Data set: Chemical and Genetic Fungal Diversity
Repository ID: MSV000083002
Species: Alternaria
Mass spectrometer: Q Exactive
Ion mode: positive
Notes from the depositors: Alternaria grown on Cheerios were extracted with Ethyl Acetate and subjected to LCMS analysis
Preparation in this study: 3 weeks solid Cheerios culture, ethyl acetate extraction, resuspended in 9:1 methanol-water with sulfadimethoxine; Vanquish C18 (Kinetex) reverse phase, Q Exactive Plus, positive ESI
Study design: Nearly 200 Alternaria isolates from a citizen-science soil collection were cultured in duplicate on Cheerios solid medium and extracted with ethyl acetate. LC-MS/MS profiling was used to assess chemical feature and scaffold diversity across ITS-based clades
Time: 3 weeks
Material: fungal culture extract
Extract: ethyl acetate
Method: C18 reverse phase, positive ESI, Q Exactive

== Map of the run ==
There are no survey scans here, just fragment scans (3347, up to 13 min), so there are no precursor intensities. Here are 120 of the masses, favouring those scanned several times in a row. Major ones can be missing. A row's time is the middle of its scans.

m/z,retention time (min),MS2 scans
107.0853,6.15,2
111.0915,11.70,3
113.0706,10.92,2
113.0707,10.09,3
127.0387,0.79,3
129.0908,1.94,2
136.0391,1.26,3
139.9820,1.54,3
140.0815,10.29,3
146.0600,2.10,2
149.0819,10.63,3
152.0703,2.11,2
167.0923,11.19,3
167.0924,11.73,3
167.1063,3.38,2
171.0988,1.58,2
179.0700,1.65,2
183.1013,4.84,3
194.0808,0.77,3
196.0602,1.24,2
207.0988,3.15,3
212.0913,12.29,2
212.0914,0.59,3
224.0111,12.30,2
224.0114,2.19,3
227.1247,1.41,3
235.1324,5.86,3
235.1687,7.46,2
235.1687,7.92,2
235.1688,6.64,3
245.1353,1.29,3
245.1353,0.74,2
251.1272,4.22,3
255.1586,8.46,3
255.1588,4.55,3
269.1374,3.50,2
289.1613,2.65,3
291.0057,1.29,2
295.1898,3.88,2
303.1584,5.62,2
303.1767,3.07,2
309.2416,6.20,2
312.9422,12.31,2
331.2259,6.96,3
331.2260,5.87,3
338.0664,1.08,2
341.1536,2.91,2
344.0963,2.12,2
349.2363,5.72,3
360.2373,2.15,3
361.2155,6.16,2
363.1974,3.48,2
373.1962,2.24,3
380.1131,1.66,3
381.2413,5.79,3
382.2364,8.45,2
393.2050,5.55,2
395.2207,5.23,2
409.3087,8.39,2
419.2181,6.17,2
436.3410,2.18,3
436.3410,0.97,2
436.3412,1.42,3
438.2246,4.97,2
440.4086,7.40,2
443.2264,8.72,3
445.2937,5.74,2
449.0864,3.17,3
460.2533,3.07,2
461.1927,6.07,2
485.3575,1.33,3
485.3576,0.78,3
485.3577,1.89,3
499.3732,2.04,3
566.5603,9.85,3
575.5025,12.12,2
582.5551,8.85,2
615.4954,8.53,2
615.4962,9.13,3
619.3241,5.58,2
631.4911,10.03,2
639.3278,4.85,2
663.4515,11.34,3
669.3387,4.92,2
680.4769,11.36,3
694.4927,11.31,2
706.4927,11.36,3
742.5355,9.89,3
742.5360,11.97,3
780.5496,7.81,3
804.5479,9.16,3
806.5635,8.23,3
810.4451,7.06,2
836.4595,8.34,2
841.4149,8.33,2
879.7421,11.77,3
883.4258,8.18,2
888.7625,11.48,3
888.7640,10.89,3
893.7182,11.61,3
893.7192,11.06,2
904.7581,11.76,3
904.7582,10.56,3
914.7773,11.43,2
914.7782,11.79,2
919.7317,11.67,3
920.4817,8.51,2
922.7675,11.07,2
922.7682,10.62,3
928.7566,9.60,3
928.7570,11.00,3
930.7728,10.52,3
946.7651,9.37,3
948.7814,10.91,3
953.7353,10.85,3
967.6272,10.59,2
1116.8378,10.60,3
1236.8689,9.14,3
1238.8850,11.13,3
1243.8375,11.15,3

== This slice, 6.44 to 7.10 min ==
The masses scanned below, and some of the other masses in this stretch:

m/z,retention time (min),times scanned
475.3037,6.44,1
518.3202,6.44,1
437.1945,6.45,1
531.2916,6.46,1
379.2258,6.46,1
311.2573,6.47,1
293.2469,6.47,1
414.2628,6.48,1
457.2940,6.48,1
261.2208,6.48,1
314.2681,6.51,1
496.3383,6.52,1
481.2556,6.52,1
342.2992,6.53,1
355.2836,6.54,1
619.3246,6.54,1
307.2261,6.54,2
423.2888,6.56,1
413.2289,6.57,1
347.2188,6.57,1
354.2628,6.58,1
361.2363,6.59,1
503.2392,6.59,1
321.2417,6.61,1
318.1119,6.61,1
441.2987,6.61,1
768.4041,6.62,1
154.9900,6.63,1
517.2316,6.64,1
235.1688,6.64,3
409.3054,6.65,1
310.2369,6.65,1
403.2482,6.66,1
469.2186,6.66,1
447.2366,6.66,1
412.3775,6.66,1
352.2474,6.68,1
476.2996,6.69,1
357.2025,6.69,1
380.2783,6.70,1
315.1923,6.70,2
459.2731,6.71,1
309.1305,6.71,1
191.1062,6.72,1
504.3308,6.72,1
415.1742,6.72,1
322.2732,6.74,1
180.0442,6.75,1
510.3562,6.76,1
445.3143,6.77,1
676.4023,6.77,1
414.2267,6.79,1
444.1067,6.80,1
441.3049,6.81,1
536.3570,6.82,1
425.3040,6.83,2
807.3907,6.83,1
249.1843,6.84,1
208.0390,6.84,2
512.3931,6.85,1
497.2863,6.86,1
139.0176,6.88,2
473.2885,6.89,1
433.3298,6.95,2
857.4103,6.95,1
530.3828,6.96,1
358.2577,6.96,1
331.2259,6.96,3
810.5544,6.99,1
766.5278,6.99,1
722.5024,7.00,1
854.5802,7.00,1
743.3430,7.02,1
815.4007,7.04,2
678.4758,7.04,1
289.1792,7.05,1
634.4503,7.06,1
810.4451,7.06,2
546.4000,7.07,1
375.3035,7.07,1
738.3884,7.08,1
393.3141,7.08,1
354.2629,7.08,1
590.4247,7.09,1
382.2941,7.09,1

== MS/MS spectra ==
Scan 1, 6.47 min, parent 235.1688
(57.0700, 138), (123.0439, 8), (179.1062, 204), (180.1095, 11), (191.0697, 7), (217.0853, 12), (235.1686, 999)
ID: Likely 3,5-Ditert-butyl-4-hydroxybenzaldehyde, CC(C)(C)c1cc(C=O)cc(C(C)(C)C)c1O (C15H22O2, [M+H]+). (p = 0.88).
Fragment ions:
- 235.1686 = precursor
- 179.1062 = C11H15O2+ loss of C4H8
- 57.0700 = C4H9+ loss of C11H14O2
Candidates for C15H22O2 [M+H]+, with the chance of each:
- 3,5-Ditert-butyl-4-hydroxybenzaldehyde, CC(C)(C)c1cc(C=O)cc(C(C)(C)C)c1O (0.88)
- 3,5-Di-tert-butylsalicylaldehyde, CC(C)(C)c1cc(C=O)c(O)c(C(C)(C)C)c1 (0.06)
- not listed (0.06)

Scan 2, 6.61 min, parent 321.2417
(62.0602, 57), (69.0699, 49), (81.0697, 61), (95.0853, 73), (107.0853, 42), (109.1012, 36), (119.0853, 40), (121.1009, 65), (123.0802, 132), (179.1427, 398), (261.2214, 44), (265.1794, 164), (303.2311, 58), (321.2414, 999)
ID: A weak lead: FA 20:4;O, C20H32O3, [M+H]+. (p = 0.51).
Fragment ions:
- 321.2414 = precursor
- 303.2311 = C20H31O2+ loss of H2O
- 265.1794 = C16H25O3+ loss of C4H8
- 261.2214 = C18H29O+ loss of C2H4O2
- 179.1427 = C12H19O+ loss of C8H14O2
- 123.0802 = C8H11O+ loss of C12H22O2
- 121.1009 = C9H13+
- 119.0853 = C9H11+
- 109.1012 = C8H13+
- 107.0853 = C8H11+
- 95.0853 = C7H11+
- 81.0697 = C6H9+
- 69.0699 = C5H9+

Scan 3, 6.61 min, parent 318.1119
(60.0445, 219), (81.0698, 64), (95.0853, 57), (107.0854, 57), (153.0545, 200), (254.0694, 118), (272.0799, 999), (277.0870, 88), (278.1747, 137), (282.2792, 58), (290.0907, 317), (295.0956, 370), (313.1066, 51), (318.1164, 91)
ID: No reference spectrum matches. No confident formula. Small ions: 153.0545 C8H9O3+, 107.0854 C8H11+, 95.0853 C7H11+, 81.0698 C6H9+, 60.0445 C2H6NO+.

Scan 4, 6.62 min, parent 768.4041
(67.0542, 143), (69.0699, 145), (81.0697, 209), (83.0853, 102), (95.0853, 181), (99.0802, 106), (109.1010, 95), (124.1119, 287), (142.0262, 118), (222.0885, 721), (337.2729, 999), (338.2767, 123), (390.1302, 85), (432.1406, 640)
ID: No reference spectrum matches. No confident formula. Small ions: 124.1119 C8H14N+, 109.1010 C8H13+, 99.0802 C6H11O+, 95.0853 C7H11+, 83.0853 C6H11+, 81.0697 C6H9+, 69.0699 C5H9+, 67.0542 C5H7+.

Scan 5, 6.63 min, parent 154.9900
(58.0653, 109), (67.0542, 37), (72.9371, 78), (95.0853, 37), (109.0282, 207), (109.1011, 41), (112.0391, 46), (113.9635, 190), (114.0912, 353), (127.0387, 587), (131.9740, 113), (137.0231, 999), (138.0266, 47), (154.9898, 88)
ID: Probably not a sample metabolite as such: iron adduct ion, FeC4H7N2O+. This scan alone may not settle the call. (p = 0.91)

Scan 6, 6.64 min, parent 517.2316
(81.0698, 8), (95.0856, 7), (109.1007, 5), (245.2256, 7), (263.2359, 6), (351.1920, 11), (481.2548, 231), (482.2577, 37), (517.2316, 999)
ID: Likely formula C27H39ClO6 ([M+Na]+, ion C27H39ClNaO6+). (p = 0.83).
Fragment ions:
- 517.2316 = precursor
- 481.2548 = C27H38NaO6+ loss of HCl

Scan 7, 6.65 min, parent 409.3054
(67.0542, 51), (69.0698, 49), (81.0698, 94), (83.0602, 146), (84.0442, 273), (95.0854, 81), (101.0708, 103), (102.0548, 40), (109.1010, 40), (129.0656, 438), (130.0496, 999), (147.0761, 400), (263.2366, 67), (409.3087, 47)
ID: A weak lead: FA 18:2 amide of glutamine, C23H40N2O4, [M+H]+. (p = 0.54).
Fragment ions:
- 409.3087 = precursor
- 263.2366 = C18H31O+ loss of C5H10N2O3
- 147.0761 = C5H11N2O3+
- 130.0496 = C5H8NO3+
- 129.0656 = C5H9N2O2+
- 102.0548 = C4H8NO2+
- 101.0708 = C4H9N2O+
- 95.0854 = C7H11+
- 84.0442 = C4H6NO+
- 83.0602 = C4H7N2+
- 81.0698 = C6H9+
- 69.0698 = C5H9+
- 67.0542 = C5H7+

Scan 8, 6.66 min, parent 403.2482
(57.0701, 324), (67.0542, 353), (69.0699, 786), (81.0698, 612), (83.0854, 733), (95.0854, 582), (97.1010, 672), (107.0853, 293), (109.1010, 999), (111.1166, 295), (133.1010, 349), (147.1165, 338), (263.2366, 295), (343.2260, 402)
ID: Likely formula C24H34O5 ([M+H]+, ion C24H35O5+). Another ion of the same compound would help confirm this. (p = 0.85).
Fragment ions:
- 343.2260 = C22H31O3+ loss of C2H4O2
- 263.2366 = C18H31O+ loss of C6H4O4
- 147.1165 = C11H15+
- 133.1010 = C10H13+
- 111.1166 = C8H15+
- 109.1010 = C8H13+
- 107.0853 = C8H11+
- 97.1010 = C7H13+
- 95.0854 = C7H11+
- 83.0854 = C6H11+
- 81.0698 = C6H9+
- 69.0699 = C5H9+
- 67.0542 = C5H7+
- 57.0701 = C4H9+

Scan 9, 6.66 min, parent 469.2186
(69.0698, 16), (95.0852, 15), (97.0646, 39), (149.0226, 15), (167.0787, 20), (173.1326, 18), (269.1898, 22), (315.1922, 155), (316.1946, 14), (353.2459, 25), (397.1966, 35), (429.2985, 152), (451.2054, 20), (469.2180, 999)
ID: Ion formula C25H34NaO7+; adduct and structure open. Another ion of the same compound would help confirm this. (p = 0.96).
Fragment ions:
- 469.2180 = precursor
- 397.1966 = C22H30NaO5+ loss of C3H4O2
- 315.1922 = C18H28NaO3+ loss of C7H6O4
- 269.1898 = C19H25O+
- 173.1326 = C13H17+
- 149.0226 = C8H5O3+
- 97.0646 = C6H9O+
- 95.0852 = C7H11+
- 69.0698 = C5H9+

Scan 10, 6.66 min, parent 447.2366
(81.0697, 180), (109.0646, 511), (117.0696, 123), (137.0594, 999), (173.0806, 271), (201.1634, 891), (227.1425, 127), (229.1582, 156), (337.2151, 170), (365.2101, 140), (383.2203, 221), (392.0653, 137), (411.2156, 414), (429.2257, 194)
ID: Ion formula C25H35O7+; adduct and structure open. (p = 0.98).
Fragment ions:
- 429.2257 = C25H33O6+ loss of H2O
- 411.2156 = C25H31O5+ loss of 2 H2O
- 383.2203 = C24H31O4+ loss of CH2O2 + H2O
- 365.2101 = C24H29O3+
- 337.2151 = C23H29O2+ loss of C2H6O5
- 229.1582 = C16H21O+
- 227.1425 = C16H19O+
- 201.1634 = C15H21+
- 173.0806 = C8H13O4+
- 137.0594 = C8H9O2+
- 117.0696 = C9H9+
- 109.0646 = C7H9O+
- 81.0697 = C6H9+

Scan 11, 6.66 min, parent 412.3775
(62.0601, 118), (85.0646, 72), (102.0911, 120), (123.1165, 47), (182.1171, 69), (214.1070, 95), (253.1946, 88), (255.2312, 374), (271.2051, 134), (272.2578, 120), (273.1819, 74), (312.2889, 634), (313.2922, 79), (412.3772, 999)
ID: Likely formula C25H49NO3 ([M+H]+, ion C25H50NO3+). (p = 0.75).
Fragment ions:
- 412.3772 = precursor
- 312.2889 = C19H38NO2+ loss of C6H12O
- 272.2578 = C16H34NO2+ loss of C9H16O
- 255.2312 = C16H31O2+ loss of C9H19NO
- 182.1171 = C10H16NO2+
- 123.1165 = C9H15+
- 102.0911 = C5H12NO+
- 85.0646 = C5H9O+
- 62.0601 = C2H8NO+
Candidates for C25H49NO3 [M+H]+, with the chance of each:
- CCCCCCCCCCCCCC(=O)OCCN1C(C)(C)CC(O)CC1(C)C (in silico) (0.19)
- not listed (0.81)

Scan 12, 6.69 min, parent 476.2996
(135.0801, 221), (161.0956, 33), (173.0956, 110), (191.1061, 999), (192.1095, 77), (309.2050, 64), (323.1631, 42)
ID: Likely CCCCOCCOCC(O)COc1ccc(C(C)(C)c2ccc(OCC3CO3)cc2)cc1 (C27H38O6, [M+NH4]+). (p = 0.78). Likely class: Benzene and substituted derivatives.
Fragment ions:
- 309.2050 = C18H29O4+ loss of C9H13NO2
- 191.1061 = C12H15O2+
- 173.0956 = C12H13O+
- 135.0801 = C9H11O+
Candidates for C27H38O6 [M+NH4]+, with the chance of each:
- CCCCOCCOCC(O)COc1ccc(C(C)(C)c2ccc(OCC3CO3)cc2)cc1 (0.78)
- not listed (0.22)

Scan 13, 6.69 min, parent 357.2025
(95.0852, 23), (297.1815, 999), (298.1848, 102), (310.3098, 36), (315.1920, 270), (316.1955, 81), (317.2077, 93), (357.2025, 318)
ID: Likely formula C20H30O4 ([M+Na]+, ion C20H30NaO4+). (p = 0.95).
Fragment ions:
- 357.2025 = precursor
- 315.1920 = C18H28NaO3+ loss of C2H2O
- 297.1815 = C18H26NaO2+ loss of C2H4O2

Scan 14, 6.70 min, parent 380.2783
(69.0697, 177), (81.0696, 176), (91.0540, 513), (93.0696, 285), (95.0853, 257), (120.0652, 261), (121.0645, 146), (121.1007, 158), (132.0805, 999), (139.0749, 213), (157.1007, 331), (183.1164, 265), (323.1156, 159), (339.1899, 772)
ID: Likely the lipid FA 18:3 amide of threonine (C22H37NO4, [M+H]+). (p = 0.70).
Fragment ions:
- 183.1164 = C14H15+
- 157.1007 = C12H13+
- 139.0749 = C8H11O2+
- 132.0805 = C9H10N+
- 121.1007 = C9H13+
- 121.0645 = C8H9O+
- 120.0652 = C4H10NO3+
- 95.0853 = C7H11+
- 93.0696 = C7H9+
- 91.0540 = C7H7+
- 81.0696 = C6H9+
- 69.0697 = C5H9+

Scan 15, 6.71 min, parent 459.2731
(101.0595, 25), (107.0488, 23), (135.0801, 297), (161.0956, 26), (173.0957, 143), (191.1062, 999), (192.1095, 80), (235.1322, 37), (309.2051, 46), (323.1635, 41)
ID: Elutes with scan 12, and the two masses fit one molecule, C27H38O6, as [M+NH4]+ there and [M+H]+ here. Likely CCCCOCCOCC(O)COc1ccc(C(C)(C)c2ccc(OCC3CO3)cc2)cc1 (C27H38O6, [M+H]+). (p = 0.71). Likely class: Benzene and substituted derivatives.
Fragment ions:
- 309.2051 = C18H29O4+ loss of C9H10O2
- 191.1062 = C12H15O2+
- 173.0957 = C12H13O+
- 135.0801 = C9H11O+
Candidates for C27H38O6 [M+H]+, with the chance of each:
- CCCCOCCOCC(O)COc1ccc(C(C)(C)c2ccc(OCC3CO3)cc2)cc1 (0.71)
- not listed (0.29)

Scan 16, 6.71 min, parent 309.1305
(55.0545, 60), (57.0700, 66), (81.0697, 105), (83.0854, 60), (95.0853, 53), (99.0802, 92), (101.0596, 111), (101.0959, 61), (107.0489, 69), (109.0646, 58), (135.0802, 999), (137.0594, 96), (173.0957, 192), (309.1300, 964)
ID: Best ion formula, uncertain: C14H22NaO6+. This scan alone may not settle the call. (p = 0.68).
Fragment ions:
- 309.1300 = precursor
- 173.0957 = C12H13O+
- 137.0594 = C8H9O2+ loss of C6H13NaO4
- 135.0802 = C9H11O+ loss of C5H11NaO5
- 109.0646 = C7H9O+
- 107.0489 = C7H7O+
- 101.0959 = C6H13O+
- 101.0596 = C5H9O2+
- 99.0802 = C6H11O+
- 95.0853 = C7H11+
- 83.0854 = C6H11+
- 81.0697 = C6H9+
- 57.0700 = C4H9+
- 55.0545 = C4H7+

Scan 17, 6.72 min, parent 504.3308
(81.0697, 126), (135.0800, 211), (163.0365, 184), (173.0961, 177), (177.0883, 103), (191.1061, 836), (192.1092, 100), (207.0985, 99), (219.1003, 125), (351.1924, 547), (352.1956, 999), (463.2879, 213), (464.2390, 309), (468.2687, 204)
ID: Best ion formula, uncertain: C29H46NO6+. This scan alone may not settle the call. Some main peaks are unassigned, so the spectrum may be mixed.

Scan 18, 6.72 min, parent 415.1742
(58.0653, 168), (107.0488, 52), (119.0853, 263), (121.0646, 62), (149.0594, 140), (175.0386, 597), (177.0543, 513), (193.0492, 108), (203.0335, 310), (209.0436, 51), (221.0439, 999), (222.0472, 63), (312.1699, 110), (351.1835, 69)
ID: Ion formula C23H27O7+; adduct and structure open. (p = 0.93).
Fragment ions:
- 221.0439 = C11H9O5+ loss of C12H18O2
- 209.0436 = C10H9O5+
- 203.0335 = C11H7O4+
- 193.0492 = C10H9O4+
- 177.0543 = C10H9O3+
- 175.0386 = C10H7O3+
- 149.0594 = C9H9O2+
- 121.0646 = C8H9O+
- 119.0853 = C9H11+
- 107.0488 = C7H7O+

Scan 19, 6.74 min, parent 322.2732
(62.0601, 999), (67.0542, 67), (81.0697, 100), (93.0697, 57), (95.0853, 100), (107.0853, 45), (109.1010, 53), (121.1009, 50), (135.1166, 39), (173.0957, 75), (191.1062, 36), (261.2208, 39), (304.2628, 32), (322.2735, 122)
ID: A weak lead: NAE 18:3, C20H35NO2, [M+H]+. (p = 0.98).
Fragment ions:
- 322.2735 = precursor
- 173.0957 = C12H13O+
- 121.1009 = C9H13+
- 109.1010 = C8H13+
- 107.0853 = C8H11+
- 95.0853 = C7H11+
- 93.0697 = C7H9+
- 81.0697 = C6H9+
- 67.0542 = C5H7+
- 62.0601 = C2H8NO+

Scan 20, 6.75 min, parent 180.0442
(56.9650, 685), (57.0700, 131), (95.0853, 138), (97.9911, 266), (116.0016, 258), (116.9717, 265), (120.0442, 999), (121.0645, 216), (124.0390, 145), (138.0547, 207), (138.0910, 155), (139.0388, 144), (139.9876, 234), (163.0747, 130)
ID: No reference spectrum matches. No confident formula. Small ions: 57.0700 C4H9+.

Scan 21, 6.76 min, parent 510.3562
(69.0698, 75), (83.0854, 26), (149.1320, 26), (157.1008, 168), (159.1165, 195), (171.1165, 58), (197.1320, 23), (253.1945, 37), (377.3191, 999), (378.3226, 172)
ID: Best ion formula, uncertain: C32H48NO4+. (p = 0.88).
Fragment ions:
- 377.3191 = C28H41+ loss of C4H7NO4
- 171.1165 = C13H15+
- 159.1165 = C12H15+
- 157.1008 = C12H13+
- 69.0698 = C5H9+

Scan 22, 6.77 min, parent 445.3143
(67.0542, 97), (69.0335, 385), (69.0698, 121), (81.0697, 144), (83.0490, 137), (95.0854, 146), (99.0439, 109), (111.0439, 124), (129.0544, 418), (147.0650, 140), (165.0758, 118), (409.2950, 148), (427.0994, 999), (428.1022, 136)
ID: Ion formula C24H45O7+; adduct and structure open. (p = 0.93).
Fragment ions:
- 409.2950 = C24H41O5+ loss of 2 H2O
- 165.0758 = C6H13O5+
- 147.0650 = C6H11O4+
- 129.0544 = C6H9O3+
- 111.0439 = C6H7O2+
- 99.0439 = C5H7O2+
- 95.0854 = C7H11+
- 83.0490 = C5H7O+
- 81.0697 = C6H9+
- 69.0698 = C5H9+
- 69.0335 = C4H5O+
- 67.0542 = C5H7+

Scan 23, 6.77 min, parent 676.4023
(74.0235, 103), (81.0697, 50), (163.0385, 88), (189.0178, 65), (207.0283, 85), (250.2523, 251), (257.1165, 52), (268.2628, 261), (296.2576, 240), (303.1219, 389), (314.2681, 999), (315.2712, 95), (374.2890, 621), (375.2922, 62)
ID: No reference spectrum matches. Tentative formulas, best first: C37H58NO10+, score 0.14. Small ions: 81.0697 C6H9+, 74.0235 C2H4NO2+.

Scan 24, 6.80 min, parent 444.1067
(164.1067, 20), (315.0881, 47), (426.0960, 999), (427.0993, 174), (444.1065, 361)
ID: Likely formula C25H17NO7 ([M+H]+, ion C25H18NO7+). (p = 0.74).
Fragment ions:
- 444.1065 = precursor
- 426.0960 = C25H16NO6+ loss of H2O
Candidates for C25H17NO7 [M+H]+, with the chance of each:
- COc1ccc2c3c(n(-c4ccc(O)c(C(=O)O)c4)c(=O)c2c1OC)-c1ccccc1C3=O (0.35)
- not listed (0.65)

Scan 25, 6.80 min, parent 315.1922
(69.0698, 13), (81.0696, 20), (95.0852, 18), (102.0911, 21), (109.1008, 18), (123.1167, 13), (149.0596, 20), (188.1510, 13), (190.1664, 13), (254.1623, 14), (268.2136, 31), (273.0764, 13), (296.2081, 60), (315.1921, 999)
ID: Best ion formula, uncertain: C18H28NaO3+. This scan alone may not settle the call.

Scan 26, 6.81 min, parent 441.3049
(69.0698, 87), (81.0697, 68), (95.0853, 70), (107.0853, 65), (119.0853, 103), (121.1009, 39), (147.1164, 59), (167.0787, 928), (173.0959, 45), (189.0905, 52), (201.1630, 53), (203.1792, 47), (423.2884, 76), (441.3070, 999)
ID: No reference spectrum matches. No confident formula. Small ions: 147.1164 C11H15+, 119.0853 C9H11+, 107.0853 C8H11+, 95.0853 C7H11+, 81.0697 C6H9+, 69.0698 C5H9+.

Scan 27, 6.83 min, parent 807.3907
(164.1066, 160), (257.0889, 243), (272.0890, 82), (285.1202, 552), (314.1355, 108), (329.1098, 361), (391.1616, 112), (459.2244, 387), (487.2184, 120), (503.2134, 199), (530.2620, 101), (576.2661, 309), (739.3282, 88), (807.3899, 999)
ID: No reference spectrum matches. No confident formula. Precursor loses C5H8 to 739.3282. Small ions: 164.1066 C10H14NO+.

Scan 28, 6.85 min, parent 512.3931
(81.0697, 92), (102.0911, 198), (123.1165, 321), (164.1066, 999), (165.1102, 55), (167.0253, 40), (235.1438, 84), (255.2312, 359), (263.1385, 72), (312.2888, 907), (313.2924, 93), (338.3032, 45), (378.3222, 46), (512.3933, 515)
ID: Likely formula C29H53NO6 ([M+H]+, ion C29H54NO6+). This scan alone may not settle the call. (p = 0.71).
Fragment ions:
- 512.3933 = precursor
- 312.2888 = C19H38NO2+
- 255.2312 = C16H31O2+
- 164.1066 = C10H14NO+
- 123.1165 = C9H15+
- 102.0911 = C5H12NO+
- 81.0697 = C6H9+
Candidates for C29H53NO6 [M+H]+, with the chance of each:
- CCCCCCCCCCCCCC(=O)OCCN1C(C)(C)CC(OC(=O)CCC(=O)O)CC1(C)C (in silico) (0.13)
- not listed (0.87)

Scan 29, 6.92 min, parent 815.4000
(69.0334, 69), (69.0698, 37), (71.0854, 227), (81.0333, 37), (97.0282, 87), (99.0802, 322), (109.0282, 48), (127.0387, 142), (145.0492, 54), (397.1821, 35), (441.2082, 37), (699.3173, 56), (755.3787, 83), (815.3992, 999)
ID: Likely formula C38H64O17 ([M+Na]+, ion C38H64NaO17+). Another ion of the same compound would help confirm this. (p = 0.72).
Fragment ions:
- 815.3992 = precursor
- 755.3787 = C36H60NaO15+ loss of C2H4O2
- 699.3173 = C32H52NaO15+ loss of C6H12O2
- 441.2082 = C20H34NaO9+
- 397.1821 = C18H30NaO8+
- 145.0492 = C6H9O4+
- 127.0387 = C6H7O3+
- 109.0282 = C6H5O2+
- 99.0802 = C6H11O+
- 97.0282 = C5H5O2+
- 81.0333 = C5H5O+
- 71.0854 = C5H11+
- 69.0698 = C5H9+
- 69.0334 = C4H5O+

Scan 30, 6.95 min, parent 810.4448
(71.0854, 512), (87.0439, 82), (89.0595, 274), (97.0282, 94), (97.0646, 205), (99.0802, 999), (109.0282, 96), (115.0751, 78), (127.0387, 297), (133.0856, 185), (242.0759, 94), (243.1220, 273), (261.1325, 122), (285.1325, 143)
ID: Appears at about the same time as scan 29, and the two masses fit one molecule, C38H64O17, as [M+Na]+ there and [M+NH4]+ here. The ion is then C38H68NO17+.
Fragment ions:
- 285.1325 = C14H21O6+
- 261.1325 = C12H21O6+
- 243.1220 = C12H19O5+
- 133.0856 = C6H13O3+
- 127.0387 = C6H7O3+
- 115.0751 = C6H11O2+
- 109.0282 = C6H5O2+
- 99.0802 = C6H11O+
- 97.0646 = C6H9O+
- 97.0282 = C5H5O2+
- 89.0595 = C4H9O2+
- 87.0439 = C4H7O2+
- 71.0854 = C5H11+

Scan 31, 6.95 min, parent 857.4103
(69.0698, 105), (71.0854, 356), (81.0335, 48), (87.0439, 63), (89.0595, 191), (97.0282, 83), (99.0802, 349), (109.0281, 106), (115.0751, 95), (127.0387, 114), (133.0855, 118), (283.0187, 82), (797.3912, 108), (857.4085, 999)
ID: Best ion formula, uncertain: C40H66NaO18+. Another ion of the same compound would help confirm this. (p = 0.71).
Fragment ions:
- 857.4085 = precursor
- 797.3912 = C38H62NaO16+ loss of C2H4O2
- 133.0855 = C6H13O3+
- 127.0387 = C6H7O3+
- 115.0751 = C6H11O2+
- 109.0281 = C6H5O2+
- 99.0802 = C6H11O+
- 97.0282 = C5H5O2+
- 89.0595 = C4H9O2+
- 87.0439 = C4H7O2+
- 81.0335 = C5H5O+
- 71.0854 = C5H11+
- 69.0698 = C5H9+

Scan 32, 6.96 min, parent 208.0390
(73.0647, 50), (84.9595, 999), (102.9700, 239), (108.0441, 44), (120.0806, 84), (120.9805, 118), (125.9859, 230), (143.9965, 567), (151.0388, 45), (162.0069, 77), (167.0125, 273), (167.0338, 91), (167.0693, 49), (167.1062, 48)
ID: Probably not a sample metabolite as such: calcium adduct ion, CaC7H10N3O2+. This scan alone may not settle the call. (p = 0.79)

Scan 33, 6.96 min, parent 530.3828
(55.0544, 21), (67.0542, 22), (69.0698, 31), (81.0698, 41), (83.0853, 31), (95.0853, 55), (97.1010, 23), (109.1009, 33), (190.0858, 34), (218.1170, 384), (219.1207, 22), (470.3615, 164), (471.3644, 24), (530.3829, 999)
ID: Best ion formula, uncertain: C32H52NO5+. (p = 0.88).
Fragment ions:
- 530.3829 = precursor
- 470.3615 = C30H48NO3+ loss of C2H4O2
- 218.1170 = C13H16NO2+
- 190.0858 = C11H12NO2+
- 109.1009 = C8H13+
- 97.1010 = C7H13+
- 95.0853 = C7H11+
- 83.0853 = C6H11+
- 81.0698 = C6H9+
- 69.0698 = C5H9+
- 67.0542 = C5H7+
- 55.0544 = C4H7+

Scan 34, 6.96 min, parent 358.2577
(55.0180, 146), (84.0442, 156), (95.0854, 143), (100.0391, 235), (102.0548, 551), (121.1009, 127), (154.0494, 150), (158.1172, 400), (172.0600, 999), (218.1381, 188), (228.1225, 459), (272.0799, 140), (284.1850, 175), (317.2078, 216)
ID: Best ion formula, uncertain: C19H36NO5+. (p = 0.76).
Fragment ions:
- 284.1850 = C15H26NO4+ loss of C4H10O
- 228.1225 = C11H18NO4+ loss of C8H18O
- 218.1381 = C10H20NO4+ loss of C9H16O
- 172.0600 = C7H10NO4+ loss of C12H26O
- 158.1172 = C8H16NO2+
- 154.0494 = C7H8NO3+
- 121.1009 = C9H13+
- 102.0548 = C4H8NO2+
- 100.0391 = C4H6NO2+
- 95.0854 = C7H11+
- 84.0442 = C4H6NO+
- 55.0180 = C3H3O+

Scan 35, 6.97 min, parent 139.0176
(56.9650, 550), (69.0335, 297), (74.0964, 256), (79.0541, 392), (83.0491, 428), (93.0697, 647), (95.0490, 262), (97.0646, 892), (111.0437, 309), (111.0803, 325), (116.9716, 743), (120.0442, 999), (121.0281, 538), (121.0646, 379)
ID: Probably not a sample metabolite as such: calcium adduct ion, CaC4H7N2O+. This scan alone may not settle the call. (p = 0.77)

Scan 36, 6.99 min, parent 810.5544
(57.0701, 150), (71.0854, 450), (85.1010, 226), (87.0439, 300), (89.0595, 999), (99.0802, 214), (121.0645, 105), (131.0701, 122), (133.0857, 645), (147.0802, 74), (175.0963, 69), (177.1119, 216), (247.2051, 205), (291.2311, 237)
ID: Tentatively CCCCCCCCCc1ccc(OCCOCCOCCOCCOCCOCCOCCOCCOCCOCCOCCOCCOCCO)cc1 or a related isomer (C41H76O14, [M+NH4]+). (p = 0.52).
Fragment ions:
- 291.2311 = C19H31O2+
- 247.2051 = C17H27O+
- 177.1119 = C8H17O4+
- 175.0963 = C8H15O4+
- 147.0802 = C10H11O+
- 133.0857 = C6H13O3+
- 131.0701 = C6H11O3+
- 121.0645 = C8H9O+
- 99.0802 = C6H11O+
- 89.0595 = C4H9O2+
- 87.0439 = C4H7O2+
- 85.1010 = C6H13+
- 71.0854 = C5H11+
- 57.0701 = C4H9+
Candidates for C41H76O14 [M+NH4]+, with the chance of each:
- CCCCCCCCCc1ccc(OCCOCCOCCOCCOCCOCCOCCOCCOCCOCCOCCOCCOCCO)cc1 (0.23)
- CCCCCCC(C)(C)c1ccc(OCCOCCOCCOCCOCCOCCOCCOCCOCCOCCOCCOCCOCCO)cc1 (0.05)
- CCC(C)CCC(CC)c1ccc(OCCOCCOCCOCCOCCOCCOCCOCCOCCOCCOCCOCCOCCO)cc1 (0.05)
- CCCCCC(C)(CC)c1ccc(OCCOCCOCCOCCOCCOCCOCCOCCOCCOCCOCCOCCOCCO)cc1 (0.03)
- not listed (0.64)

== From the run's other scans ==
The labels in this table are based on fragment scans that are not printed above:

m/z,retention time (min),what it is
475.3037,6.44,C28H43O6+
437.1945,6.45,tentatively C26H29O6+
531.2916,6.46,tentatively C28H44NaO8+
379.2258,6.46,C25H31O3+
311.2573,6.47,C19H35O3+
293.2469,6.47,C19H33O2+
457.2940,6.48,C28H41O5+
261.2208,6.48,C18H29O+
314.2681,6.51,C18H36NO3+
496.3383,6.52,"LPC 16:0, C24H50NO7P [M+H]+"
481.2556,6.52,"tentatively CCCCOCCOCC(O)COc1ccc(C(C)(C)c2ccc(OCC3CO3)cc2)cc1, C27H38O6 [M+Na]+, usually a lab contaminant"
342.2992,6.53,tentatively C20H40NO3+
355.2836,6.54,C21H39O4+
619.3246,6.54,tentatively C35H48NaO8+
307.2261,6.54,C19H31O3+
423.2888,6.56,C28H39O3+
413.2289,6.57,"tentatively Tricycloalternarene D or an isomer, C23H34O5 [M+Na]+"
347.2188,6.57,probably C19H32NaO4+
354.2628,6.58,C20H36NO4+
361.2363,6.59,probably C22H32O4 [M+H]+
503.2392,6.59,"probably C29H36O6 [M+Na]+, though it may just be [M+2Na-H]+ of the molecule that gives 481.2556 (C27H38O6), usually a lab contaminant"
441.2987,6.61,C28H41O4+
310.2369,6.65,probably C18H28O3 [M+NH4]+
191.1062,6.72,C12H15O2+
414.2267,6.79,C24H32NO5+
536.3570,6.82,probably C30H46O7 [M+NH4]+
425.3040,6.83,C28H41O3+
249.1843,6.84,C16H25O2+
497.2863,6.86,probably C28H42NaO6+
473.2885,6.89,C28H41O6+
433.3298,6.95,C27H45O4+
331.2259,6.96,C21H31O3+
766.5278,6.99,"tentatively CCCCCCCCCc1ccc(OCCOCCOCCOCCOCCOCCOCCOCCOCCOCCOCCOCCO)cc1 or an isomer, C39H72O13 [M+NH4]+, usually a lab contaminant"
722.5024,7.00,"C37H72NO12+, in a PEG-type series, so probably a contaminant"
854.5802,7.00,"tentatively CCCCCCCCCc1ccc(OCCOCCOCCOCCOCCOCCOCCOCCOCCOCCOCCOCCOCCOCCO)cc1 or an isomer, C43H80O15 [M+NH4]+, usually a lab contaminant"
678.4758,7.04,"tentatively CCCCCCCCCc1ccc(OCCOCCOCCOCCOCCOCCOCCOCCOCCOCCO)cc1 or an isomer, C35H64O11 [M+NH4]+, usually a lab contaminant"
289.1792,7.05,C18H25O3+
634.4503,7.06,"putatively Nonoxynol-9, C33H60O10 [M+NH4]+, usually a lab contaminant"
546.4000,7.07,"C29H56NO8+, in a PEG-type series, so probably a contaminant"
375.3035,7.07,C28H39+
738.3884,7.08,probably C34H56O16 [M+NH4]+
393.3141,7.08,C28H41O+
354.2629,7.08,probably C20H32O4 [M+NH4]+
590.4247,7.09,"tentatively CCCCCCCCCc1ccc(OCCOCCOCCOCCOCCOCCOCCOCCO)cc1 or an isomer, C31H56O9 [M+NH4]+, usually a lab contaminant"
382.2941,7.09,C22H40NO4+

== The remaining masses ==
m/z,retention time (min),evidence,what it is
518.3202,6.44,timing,probably [M+Na]+ of the molecule that gives 496.3383 (LPC 16:0)
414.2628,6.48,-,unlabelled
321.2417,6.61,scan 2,"tentatively FA 20:4;O, C20H32O3 [M+H]+"
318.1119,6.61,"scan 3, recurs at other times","unlabelled (perhaps background, or a peak's tail)"
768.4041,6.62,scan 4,unlabelled
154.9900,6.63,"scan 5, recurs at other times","probably an iron adduct ion (perhaps background, or a peak's tail)"
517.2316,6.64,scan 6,probably C27H39ClO6 [M+Na]+
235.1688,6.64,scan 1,"likely 3,5-Ditert-butyl-4-hydroxybenzaldehyde, C15H22O2 [M+H]+, usually a lab contaminant"
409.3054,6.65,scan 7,"tentatively FA 18:2 amide of glutamine, C23H40N2O4 [M+H]+"
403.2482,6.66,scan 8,probably C24H34O5 [M+H]+
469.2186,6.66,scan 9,probably C25H34NaO7+
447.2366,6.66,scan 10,C25H35O7+
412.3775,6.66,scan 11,probably C25H49NO3 [M+H]+
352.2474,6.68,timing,probably [M+NH4]+ of the molecule that gives 357.2025 (C20H30O4)
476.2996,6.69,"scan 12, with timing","probably [M+NH4]+ of the molecule that gives 459.2731 (C27H38O6), usually a lab contaminant"
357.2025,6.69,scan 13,probably C20H30O4 [M+Na]+
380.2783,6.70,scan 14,"likely FA 18:3 amide of threonine, C22H37NO4 [M+H]+"
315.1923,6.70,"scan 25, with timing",probably [M+Na]+ of the molecule that gives 310.2369 (C18H28O3)
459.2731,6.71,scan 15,"likely CCCCOCCOCC(O)COc1ccc(C(C)(C)c2ccc(OCC3CO3)cc2)cc1, C27H38O6 [M+H]+, usually a lab contaminant"
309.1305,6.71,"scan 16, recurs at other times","tentatively C14H22NaO6+ (perhaps background, or a peak's tail)"
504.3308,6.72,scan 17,tentatively C29H46NO6+ (the spectrum may be mixed)
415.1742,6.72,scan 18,C23H27O7+
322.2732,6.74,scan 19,"tentatively NAE 18:3, C20H35NO2 [M+H]+"
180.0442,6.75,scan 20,unlabelled
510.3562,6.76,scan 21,tentatively C32H48NO4+
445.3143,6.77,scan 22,C24H45O7+
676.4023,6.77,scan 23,unlabelled
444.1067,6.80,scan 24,probably C25H17NO7 [M+H]+
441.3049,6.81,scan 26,unlabelled
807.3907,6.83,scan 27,unlabelled
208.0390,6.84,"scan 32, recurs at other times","probably a calcium adduct ion (perhaps background, or a peak's tail)"
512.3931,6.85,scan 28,probably C29H53NO6 [M+H]+
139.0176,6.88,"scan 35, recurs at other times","probably a calcium adduct ion (perhaps background, or a peak's tail)"
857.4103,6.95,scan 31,tentatively C40H66NaO18+
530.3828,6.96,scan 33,tentatively C32H52NO5+
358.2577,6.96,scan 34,tentatively C19H36NO5+
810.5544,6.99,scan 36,"tentatively CCCCCCCCCc1ccc(OCCOCCOCCOCCOCCOCCOCCOCCOCCOCCOCCOCCOCCO)cc1 or an isomer, C41H76O14 [M+NH4]+, usually a lab contaminant"
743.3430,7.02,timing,probably [M+Na]+ of the molecule that gives 738.3884 (C34H56O16)
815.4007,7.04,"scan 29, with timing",probably [M+Na]+ of the molecule that gives 810.4451 (C38H64O17)
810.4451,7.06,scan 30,probably C38H64O17 [M+NH4]+

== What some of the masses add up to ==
- At 6.52 min, 2 masses probably come from one molecule, LPC 16:0 (C24H50NO7P): 496.3383 [M+H]+ and 518.3202 [M+Na]+.
- At 6.65 min, 2 masses probably come from one molecule, C18H28O3: 310.2369 [M+NH4]+ and 315.1923 [M+Na]+.
- At 6.69 min, 2 masses probably come from one molecule, C20H30O4: 357.2025 [M+Na]+ and 352.2474 [M+NH4]+.
- At 6.71 min, 2 masses probably come from one molecule, likely CCCCOCCOCC(O)COc1ccc(C(C)(C)c2ccc(OCC3CO3)cc2)cc1 (C27H38O6), usually a lab contaminant: 459.2731 [M+H]+ and 476.2996 [M+NH4]+.
- At 7.06 min, 2 masses probably come from one molecule, C38H64O17: 810.4451 [M+NH4]+ and 815.4007 [M+Na]+.
- At 7.08 min, 2 masses probably come from one molecule, C34H56O16: 738.3884 [M+NH4]+ and 743.3430 [M+Na]+.